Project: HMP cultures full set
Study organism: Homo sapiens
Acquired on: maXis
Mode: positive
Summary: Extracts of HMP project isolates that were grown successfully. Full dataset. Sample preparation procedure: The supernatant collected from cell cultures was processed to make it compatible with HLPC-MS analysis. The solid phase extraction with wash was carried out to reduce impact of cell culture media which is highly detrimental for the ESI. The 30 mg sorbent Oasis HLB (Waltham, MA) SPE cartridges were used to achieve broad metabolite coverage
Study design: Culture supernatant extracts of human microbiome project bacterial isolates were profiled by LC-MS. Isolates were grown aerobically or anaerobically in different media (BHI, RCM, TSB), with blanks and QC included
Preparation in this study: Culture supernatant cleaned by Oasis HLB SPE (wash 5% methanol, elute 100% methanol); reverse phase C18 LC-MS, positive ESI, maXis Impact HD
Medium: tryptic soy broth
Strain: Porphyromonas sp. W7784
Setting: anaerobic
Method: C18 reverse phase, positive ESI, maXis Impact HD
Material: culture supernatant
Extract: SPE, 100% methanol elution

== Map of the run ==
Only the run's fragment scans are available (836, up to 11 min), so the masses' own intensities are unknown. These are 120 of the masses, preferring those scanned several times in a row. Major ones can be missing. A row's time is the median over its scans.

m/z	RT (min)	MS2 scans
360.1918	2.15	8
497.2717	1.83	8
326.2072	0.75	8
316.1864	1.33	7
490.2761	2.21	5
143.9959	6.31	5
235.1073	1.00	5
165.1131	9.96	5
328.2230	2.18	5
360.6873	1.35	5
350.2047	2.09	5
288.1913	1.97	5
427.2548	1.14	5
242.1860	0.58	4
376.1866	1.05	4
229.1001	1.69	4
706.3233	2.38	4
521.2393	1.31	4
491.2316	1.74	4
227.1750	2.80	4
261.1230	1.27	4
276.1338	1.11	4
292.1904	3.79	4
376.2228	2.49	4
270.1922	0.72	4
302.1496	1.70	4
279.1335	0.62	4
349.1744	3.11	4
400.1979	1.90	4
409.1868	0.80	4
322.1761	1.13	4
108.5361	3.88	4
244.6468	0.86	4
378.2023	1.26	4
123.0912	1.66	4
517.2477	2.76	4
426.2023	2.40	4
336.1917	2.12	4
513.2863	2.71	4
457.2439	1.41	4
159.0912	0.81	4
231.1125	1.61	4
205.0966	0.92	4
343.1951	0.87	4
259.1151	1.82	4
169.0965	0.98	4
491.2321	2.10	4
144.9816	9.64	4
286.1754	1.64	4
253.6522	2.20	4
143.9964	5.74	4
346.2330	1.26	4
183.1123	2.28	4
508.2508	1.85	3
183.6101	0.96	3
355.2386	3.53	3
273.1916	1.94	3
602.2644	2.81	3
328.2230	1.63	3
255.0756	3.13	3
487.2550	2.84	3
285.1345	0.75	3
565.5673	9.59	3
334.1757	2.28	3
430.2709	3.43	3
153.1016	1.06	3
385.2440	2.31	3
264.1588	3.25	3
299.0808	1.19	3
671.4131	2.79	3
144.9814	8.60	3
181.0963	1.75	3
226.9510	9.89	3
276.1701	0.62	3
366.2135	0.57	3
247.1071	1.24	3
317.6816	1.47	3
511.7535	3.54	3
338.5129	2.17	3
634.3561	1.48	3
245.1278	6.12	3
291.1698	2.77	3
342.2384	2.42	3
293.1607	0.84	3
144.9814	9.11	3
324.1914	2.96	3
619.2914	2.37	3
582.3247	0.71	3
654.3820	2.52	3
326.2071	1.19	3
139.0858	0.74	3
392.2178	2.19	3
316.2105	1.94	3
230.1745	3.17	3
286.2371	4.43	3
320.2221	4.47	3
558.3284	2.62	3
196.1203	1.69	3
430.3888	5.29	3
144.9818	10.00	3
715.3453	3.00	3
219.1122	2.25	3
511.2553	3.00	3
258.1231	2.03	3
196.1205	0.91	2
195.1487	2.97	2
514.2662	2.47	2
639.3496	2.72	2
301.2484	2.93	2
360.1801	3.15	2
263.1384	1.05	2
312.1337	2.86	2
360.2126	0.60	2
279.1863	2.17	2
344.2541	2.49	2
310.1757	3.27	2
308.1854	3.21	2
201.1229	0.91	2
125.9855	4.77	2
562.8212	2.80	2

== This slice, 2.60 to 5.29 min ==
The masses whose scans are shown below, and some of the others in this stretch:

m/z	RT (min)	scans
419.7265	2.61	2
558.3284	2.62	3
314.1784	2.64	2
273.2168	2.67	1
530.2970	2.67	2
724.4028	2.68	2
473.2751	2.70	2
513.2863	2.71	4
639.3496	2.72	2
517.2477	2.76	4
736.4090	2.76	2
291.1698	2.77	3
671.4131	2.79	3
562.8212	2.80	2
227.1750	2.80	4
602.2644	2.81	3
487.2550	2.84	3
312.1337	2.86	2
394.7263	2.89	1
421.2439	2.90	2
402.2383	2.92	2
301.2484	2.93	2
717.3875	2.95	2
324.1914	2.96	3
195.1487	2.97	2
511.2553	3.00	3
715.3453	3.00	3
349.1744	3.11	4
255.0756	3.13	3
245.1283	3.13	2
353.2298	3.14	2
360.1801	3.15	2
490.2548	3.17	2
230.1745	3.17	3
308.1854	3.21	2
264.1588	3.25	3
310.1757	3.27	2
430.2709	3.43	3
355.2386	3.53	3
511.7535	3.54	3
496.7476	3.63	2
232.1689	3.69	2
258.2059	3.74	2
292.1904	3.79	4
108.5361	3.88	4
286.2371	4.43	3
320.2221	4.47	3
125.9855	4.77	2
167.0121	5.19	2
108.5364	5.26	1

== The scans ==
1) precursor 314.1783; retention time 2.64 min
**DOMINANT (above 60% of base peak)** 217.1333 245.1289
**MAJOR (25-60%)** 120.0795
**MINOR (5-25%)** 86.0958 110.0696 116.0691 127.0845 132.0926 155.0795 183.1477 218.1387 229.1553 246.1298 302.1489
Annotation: By mass alone: 116.0691 C5H10NO2+, 86.0958 C5H12N+.

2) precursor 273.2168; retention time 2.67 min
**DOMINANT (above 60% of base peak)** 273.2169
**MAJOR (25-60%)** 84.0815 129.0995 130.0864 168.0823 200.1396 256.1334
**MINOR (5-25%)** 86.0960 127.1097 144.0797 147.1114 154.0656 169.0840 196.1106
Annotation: C14H29N2O3+; most likely C14H28N2O3 as [M+H]+. No structure assigned.

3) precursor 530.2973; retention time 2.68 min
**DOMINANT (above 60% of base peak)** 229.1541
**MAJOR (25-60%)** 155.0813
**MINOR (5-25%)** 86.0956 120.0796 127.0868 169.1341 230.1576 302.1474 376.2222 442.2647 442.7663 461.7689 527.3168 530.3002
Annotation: C27H40N5O6+; most likely C27H39N5O6 as [M+H]+. No structure assigned. Class: Polypeptides.
Peaks:
- 530.3002 = precursor
- 302.1474 = C16H20N3O3+
- 229.1541 = C11H21N2O3+
- 155.0813 = C7H11N2O2+
- 127.0868 = C6H11N2O+
- 86.0956 = C5H12N+
Chance of each structure for C27H39N5O6 [M+H]+:
- CCC(C)C(NC(=O)C1CCCN1C(=O)C(Cc1ccccc1)NC(=O)C1CCCN1C(=O)CN)C(=O)O (0.45)
- CC(C)CC(NC(=O)C1CCCN1C(=O)C(Cc1ccccc1)NC(=O)C1CCCN1C(=O)CN)C(=O)O (0.14)
- not listed (0.41)

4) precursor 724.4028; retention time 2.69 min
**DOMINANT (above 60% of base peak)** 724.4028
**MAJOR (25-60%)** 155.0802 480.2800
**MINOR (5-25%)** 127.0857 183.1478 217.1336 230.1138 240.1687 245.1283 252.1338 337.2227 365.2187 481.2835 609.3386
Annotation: C37H54N7O8+; most likely C37H53N7O8 as [M+H]+. No structure assigned. Class: Polypeptides.
Peaks:
- 724.4028 = precursor
- 252.1338 = C12H18N3O3+
- 245.1283 = C14H17N2O2+
- 240.1687 = C12H22N3O2+
- 217.1336 = C13H17N2O+
- 183.1478 = C10H19N2O+
- 155.0802 = C7H11N2O2+
- 127.0857 = C6H11N2O+
Chance of each structure for C37H53N7O8 [M+H]+:
- CCC(C)C(NC(=O)C1CCCN1C(=O)CNC(=O)C1CCCN1C(=O)C(Cc1ccccc1)NC(=O)C1CCCN1)C(=O)N1CCCC1C(=O)O (in silico) (0.07)
- CC(C)CC(NC(=O)C1CCCN1C(=O)CNC(=O)C1CCCN1C(=O)C(Cc1ccccc1)NC(=O)C1CCCN1)C(=O)N1CCCC1C(=O)O (in silico) (0.03)
- not listed (0.90)

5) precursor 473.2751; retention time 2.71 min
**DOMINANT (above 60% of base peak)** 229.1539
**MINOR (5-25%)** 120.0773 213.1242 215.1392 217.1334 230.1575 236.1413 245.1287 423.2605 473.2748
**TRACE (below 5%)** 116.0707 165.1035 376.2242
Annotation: C25H37N4O5+; most likely C25H36N4O5 as [M+H]+. No structure assigned.
Peaks:
- 473.2748 = precursor
- 423.2605 = C21H35N4O5+
- 245.1287 = C14H17N2O2+
- 236.1413 = C17H18N+
- 229.1539 = C11H21N2O3+
- 217.1334 = C13H17N2O+
- 215.1392 = C10H19N2O3+
- 116.0707 = C5H10NO2+
Chance of each structure for C25H36N4O5 [M+H]+:
- CCC(C)C(NC(=O)C1CCCN1C(=O)C(Cc1ccccc1)NC(=O)C1CCCN1)C(=O)O (in silico) (0.19)
- CC(C)CC(NC(=O)C1CCCN1C(=O)C(Cc1ccccc1)NC(=O)C1CCCN1)C(=O)O (in silico) (0.03)
- not listed (0.78)

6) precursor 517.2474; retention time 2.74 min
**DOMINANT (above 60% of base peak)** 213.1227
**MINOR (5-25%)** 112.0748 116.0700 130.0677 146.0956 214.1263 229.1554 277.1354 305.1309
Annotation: By mass alone: 146.0956 C10H12N+, 116.0700 C5H10NO2+.

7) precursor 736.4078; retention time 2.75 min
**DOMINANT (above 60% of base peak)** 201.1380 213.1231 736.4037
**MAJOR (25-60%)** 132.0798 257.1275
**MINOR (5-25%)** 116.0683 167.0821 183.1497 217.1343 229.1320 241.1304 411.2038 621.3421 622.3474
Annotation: By mass alone: 132.0798 C9H10N+.

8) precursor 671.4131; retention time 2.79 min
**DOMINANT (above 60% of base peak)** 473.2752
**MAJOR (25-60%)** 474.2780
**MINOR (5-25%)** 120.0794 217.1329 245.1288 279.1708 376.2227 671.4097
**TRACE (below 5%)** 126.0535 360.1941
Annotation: C35H55N6O7+; most likely C35H54N6O7 as [M+H]+. No structure assigned.
Peaks:
- 671.4097 = precursor
- 473.2752 = C25H37N4O5+
- 360.1941 = C24H26NO2+
- 245.1288 = C14H17N2O2+
- 217.1329 = C13H17N2O+
- 126.0535 = C6H8NO2+
Chance of each structure for C35H54N6O7 [M+H]+:
- CC(C)CC(NC(=O)C(Cc1ccccc1)NC(=O)C1CCCN1C(=O)C1CCCN1C(=O)C(NC(=O)C(N)C(C)C)C(C)C)C(=O)O (0.47)
- CCC(C)C(NC(=O)C(Cc1ccccc1)NC(=O)C1CCCN1C(=O)C1CCCN1C(=O)C(NC(=O)C(N)C(C)C)C(C)C)C(=O)O (in silico) (0.03)
- not listed (0.50)

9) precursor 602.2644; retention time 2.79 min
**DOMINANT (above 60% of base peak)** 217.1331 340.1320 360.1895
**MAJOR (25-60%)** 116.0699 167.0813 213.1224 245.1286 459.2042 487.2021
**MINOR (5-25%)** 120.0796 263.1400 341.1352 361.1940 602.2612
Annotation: C29H40N5O7S+; most likely C29H39N5O7S as [M+H]+. No structure assigned.
Peaks:
- 602.2612 = precursor
- 340.1320 = C15H22N3O4S+
- 245.1286 = C14H17N2O2+
- 217.1331 = C13H17N2O+
- 213.1224 = C10H17N2O3+
- 167.0813 = C8H11N2O2+
- 116.0699 = C5H10NO2+
Chance of each structure for C29H39N5O7S [M+H]+:
- CSCCC(NC(=O)C1CCC(=O)N1)C(=O)N1CCCC1C(=O)NC(Cc1ccccc1)C(=O)N1CCCC1C(=O)O (in silico) (0.22)
- not listed (0.78)

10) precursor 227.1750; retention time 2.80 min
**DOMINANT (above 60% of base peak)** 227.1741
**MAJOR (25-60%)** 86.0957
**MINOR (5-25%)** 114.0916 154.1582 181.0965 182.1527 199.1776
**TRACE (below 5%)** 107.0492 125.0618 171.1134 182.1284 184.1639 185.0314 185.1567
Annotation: C12H23N2O2+; most likely C12H22N2O2 as [M+H]+. No structure assigned. Class: Carboxylic acids and derivatives.
Peaks:
- 227.1741 = precursor
- 182.1527 = C11H20NO+
- 154.1582 = C10H20N+
- 114.0916 = C6H12NO+
- 107.0492 = C7H7O+
- 86.0957 = C5H12N+
Chance of each structure for C12H22N2O2 [M+H]+:
- Cyclo(L-leucyl-leucyl), CC(C)CC1NC(=O)C(CC(C)C)NC1=O (0.51)
- Cyclo-(Leu-Ile), CCC(C)C1N=C(O)C(CC(C)C)N=C1O (0.04)
- not listed (0.45)

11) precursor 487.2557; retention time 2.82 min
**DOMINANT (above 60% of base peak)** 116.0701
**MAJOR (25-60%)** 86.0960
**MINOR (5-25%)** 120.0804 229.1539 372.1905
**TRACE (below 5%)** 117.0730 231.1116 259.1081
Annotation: C25H35N4O6+; most likely C25H34N4O6 as [M+H]+. No structure assigned.
Peaks:
- 372.1905 = C20H26N3O4+
- 259.1081 = C14H15N2O3+
- 231.1116 = C13H15N2O2+
- 229.1539 = C11H21N2O3+
- 116.0701 = C5H10NO2+
- 86.0960 = C5H12N+
Chance of each structure for C25H34N4O6 [M+H]+:
- CC(C)CC(NC(=O)C(Cc1ccccc1)NC(=O)C1CCC(=O)N1)C(=O)N1CCCC1C(=O)O (in silico) (0.09)
- CCC(C)C(NC(=O)C(Cc1ccccc1)NC(=O)C1CCC(=O)N1)C(=O)N1CCCC1C(=O)O (in silico) (0.05)
- not listed (0.86)

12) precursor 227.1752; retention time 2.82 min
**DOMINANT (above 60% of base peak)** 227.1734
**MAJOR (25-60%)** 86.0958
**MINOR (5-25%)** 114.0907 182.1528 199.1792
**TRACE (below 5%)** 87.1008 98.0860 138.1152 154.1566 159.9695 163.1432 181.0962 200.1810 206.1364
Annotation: Composition C12H23N2O2+; not identified further. Class: Carboxylic acids and derivatives.
Peaks:
- 227.1734 = precursor
- 199.1792 = C11H23N2O+
- 182.1528 = C11H20NO+
- 163.1432 = C7H19N2O2+
- 114.0907 = C6H12NO+
- 86.0958 = C5H12N+

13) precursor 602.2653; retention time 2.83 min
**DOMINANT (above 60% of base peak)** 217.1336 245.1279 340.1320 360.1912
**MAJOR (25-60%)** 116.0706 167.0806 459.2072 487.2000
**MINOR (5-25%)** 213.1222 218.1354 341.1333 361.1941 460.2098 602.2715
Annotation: C29H40N5O7S+; most likely C29H39N5O7S as [M+H]+. No structure assigned.
Peaks:
- 487.2000 = C24H31N4O5S+
- 340.1320 = C15H22N3O4S+
- 245.1279 = C14H17N2O2+
- 217.1336 = C13H17N2O+
- 213.1222 = C10H17N2O3+
- 167.0806 = C8H11N2O2+
- 116.0706 = C5H10NO2+
Chance of each structure for C29H39N5O7S [M+H]+:
- CSCCC(NC(=O)C1CCC(=O)N1)C(=O)N1CCCC1C(=O)NC(Cc1ccccc1)C(=O)N1CCCC1C(=O)O (in silico) (0.21)
- not listed (0.79)

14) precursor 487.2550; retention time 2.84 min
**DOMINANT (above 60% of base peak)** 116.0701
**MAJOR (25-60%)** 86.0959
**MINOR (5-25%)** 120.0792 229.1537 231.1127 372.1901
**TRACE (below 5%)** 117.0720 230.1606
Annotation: C25H35N4O6+; most likely C25H34N4O6 as [M+H]+. No structure assigned. Class: Polypeptides.
Peaks:
- 372.1901 = C20H26N3O4+
- 231.1127 = C13H15N2O2+
- 229.1537 = C11H21N2O3+
- 116.0701 = C5H10NO2+
- 86.0959 = C5H12N+
Chance of each structure for C25H34N4O6 [M+H]+:
- CC(C)CC(NC(=O)C(Cc1ccccc1)NC(=O)C1CCC(=O)N1)C(=O)N1CCCC1C(=O)O (in silico) (0.09)
- CCC(C)C(NC(=O)C(Cc1ccccc1)NC(=O)C1CCC(=O)N1)C(=O)N1CCCC1C(=O)O (in silico) (0.05)
- not listed (0.86)

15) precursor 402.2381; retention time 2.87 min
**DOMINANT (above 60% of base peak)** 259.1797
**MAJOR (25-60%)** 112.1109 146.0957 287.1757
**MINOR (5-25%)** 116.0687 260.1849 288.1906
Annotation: By mass alone: 146.0957 C10H12N+, 112.1109 C7H14N+.

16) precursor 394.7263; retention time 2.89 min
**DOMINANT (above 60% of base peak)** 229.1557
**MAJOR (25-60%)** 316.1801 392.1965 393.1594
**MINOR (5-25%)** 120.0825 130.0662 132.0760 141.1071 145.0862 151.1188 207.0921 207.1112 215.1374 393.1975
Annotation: Unassigned.

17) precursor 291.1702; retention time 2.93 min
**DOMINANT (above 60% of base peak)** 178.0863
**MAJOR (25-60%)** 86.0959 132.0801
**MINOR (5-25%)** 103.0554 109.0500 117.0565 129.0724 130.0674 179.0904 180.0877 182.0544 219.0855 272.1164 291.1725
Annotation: C16H23N2O3+; most likely C16H22N2O3 as [M+H]+. No structure assigned. Class: Carboxylic acids and derivatives.
Peaks:
- 178.0863 = C10H12NO2+
- 132.0801 = C9H10N+
- 117.0565 = C8H7N+•
- 86.0959 = C5H12N+

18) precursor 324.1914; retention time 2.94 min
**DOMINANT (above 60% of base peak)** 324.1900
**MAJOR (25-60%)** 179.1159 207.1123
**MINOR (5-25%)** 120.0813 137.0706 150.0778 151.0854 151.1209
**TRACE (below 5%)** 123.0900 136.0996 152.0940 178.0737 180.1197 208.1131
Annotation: C16H26N3O4+; most likely C16H25N3O4 as [M+H]+. No structure assigned. Class: Carboxylic acids and derivatives.
Peaks:
- 324.1900 = precursor
- 207.1123 = C11H15N2O2+
- 179.1159 = C10H15N2O+
- 178.0737 = C9H10N2O2+•
- 151.1209 = C9H15N2+
- 151.0854 = C8H11N2O+
- 150.0778 = C8H10N2O+•
- 137.0706 = C7H9N2O+
- 136.0996 = C8H12N2+•
- 123.0900 = C7H11N2+

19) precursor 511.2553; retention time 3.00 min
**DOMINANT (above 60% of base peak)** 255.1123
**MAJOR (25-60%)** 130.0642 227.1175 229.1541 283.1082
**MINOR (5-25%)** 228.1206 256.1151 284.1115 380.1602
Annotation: C27H35N4O6+; most likely C27H34N4O6 as [M+H]+. No structure assigned.
Peaks:
- 283.1082 = C16H15N2O3+
- 255.1123 = C15H15N2O2+
- 229.1541 = C11H21N2O3+
- 227.1175 = C14H15N2O+
- 130.0642 = C9H8N+

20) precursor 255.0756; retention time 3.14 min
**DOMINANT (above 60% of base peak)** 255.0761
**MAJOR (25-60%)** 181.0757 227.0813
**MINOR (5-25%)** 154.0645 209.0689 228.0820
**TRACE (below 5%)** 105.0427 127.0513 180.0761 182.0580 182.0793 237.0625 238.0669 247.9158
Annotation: C14H11N2O3+; most likely C14H10N2O3 as [M+H]+. No structure assigned.
Peaks:
- 255.0761 = precursor
- 227.0813 = C13H11N2O2+
- 209.0689 = C13H9N2O+
- 182.0580 = C12H8NO+
- 181.0757 = C12H9N2+
- 154.0645 = C11H8N+
Chance of each structure for C14H10N2O3 [M+H]+:
- 9H-Pyrido(3,4-b)indole-3-carboxylic acid, 1-acetyl-, CC(=O)c1nc(C(=O)O)cc2c1[nH]c1ccccc12 (0.15)
- O=C(O)c1cc2c([nH]c3ccccc32)c(C=CO)n1 (in silico) (0.10)
- not listed (0.75)

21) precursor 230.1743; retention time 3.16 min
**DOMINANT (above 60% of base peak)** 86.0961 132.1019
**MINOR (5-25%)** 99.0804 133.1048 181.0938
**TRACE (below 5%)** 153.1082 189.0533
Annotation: C12H24NO3+; most likely C12H23NO3 as [M+H]+. No structure assigned. Class: Carboxylic acids and derivatives.
Peaks:
- 132.1019 = C6H14NO2+
- 99.0804 = C6H11O+
- 86.0961 = C5H12N+

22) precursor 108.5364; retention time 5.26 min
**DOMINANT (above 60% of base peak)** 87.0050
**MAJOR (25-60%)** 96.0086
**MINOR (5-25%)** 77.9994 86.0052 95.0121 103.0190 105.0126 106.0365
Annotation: No annotation.

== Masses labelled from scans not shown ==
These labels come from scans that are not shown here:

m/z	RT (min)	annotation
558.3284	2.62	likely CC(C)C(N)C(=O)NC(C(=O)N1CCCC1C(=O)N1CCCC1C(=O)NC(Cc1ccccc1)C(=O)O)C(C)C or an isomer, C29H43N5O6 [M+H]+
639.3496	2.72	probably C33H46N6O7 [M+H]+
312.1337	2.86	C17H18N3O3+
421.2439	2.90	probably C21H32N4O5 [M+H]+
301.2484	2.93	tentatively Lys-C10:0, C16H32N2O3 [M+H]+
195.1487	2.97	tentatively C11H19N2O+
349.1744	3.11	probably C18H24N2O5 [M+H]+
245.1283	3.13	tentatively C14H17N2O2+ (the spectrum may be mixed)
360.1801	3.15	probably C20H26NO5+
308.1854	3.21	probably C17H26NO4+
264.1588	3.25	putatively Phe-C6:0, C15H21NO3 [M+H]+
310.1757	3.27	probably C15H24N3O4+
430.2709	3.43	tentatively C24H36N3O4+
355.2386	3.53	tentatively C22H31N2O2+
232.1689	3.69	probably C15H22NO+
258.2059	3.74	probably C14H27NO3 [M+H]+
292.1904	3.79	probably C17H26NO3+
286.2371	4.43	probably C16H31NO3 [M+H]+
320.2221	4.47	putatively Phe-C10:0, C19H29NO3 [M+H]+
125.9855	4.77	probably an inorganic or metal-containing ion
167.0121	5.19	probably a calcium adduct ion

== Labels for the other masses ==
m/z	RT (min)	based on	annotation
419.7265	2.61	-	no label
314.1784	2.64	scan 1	no label
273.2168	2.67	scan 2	probably C14H28N2O3 [M+H]+
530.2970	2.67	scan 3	probably C27H39N5O6 [M+H]+
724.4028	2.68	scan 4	probably C37H53N7O8 [M+H]+
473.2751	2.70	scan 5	probably C25H36N4O5 [M+H]+
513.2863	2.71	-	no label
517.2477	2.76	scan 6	no label
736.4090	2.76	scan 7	no label
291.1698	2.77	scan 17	probably C16H22N2O3 [M+H]+
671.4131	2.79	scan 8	probably C35H54N6O7 [M+H]+
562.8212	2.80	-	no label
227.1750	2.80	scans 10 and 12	probably C12H22N2O2 [M+H]+
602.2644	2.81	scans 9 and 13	probably C29H39N5O7S [M+H]+
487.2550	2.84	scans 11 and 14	probably C25H34N4O6 [M+H]+
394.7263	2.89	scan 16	no label
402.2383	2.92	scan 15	no label
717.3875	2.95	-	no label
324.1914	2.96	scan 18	probably C16H25N3O4 [M+H]+
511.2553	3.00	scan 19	probably C27H34N4O6 [M+H]+
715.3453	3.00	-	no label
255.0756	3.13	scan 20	probably C14H10N2O3 [M+H]+
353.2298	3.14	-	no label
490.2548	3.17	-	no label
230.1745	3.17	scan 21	probably C12H23NO3 [M+H]+
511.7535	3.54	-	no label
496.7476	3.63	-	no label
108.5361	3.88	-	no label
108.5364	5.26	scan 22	no label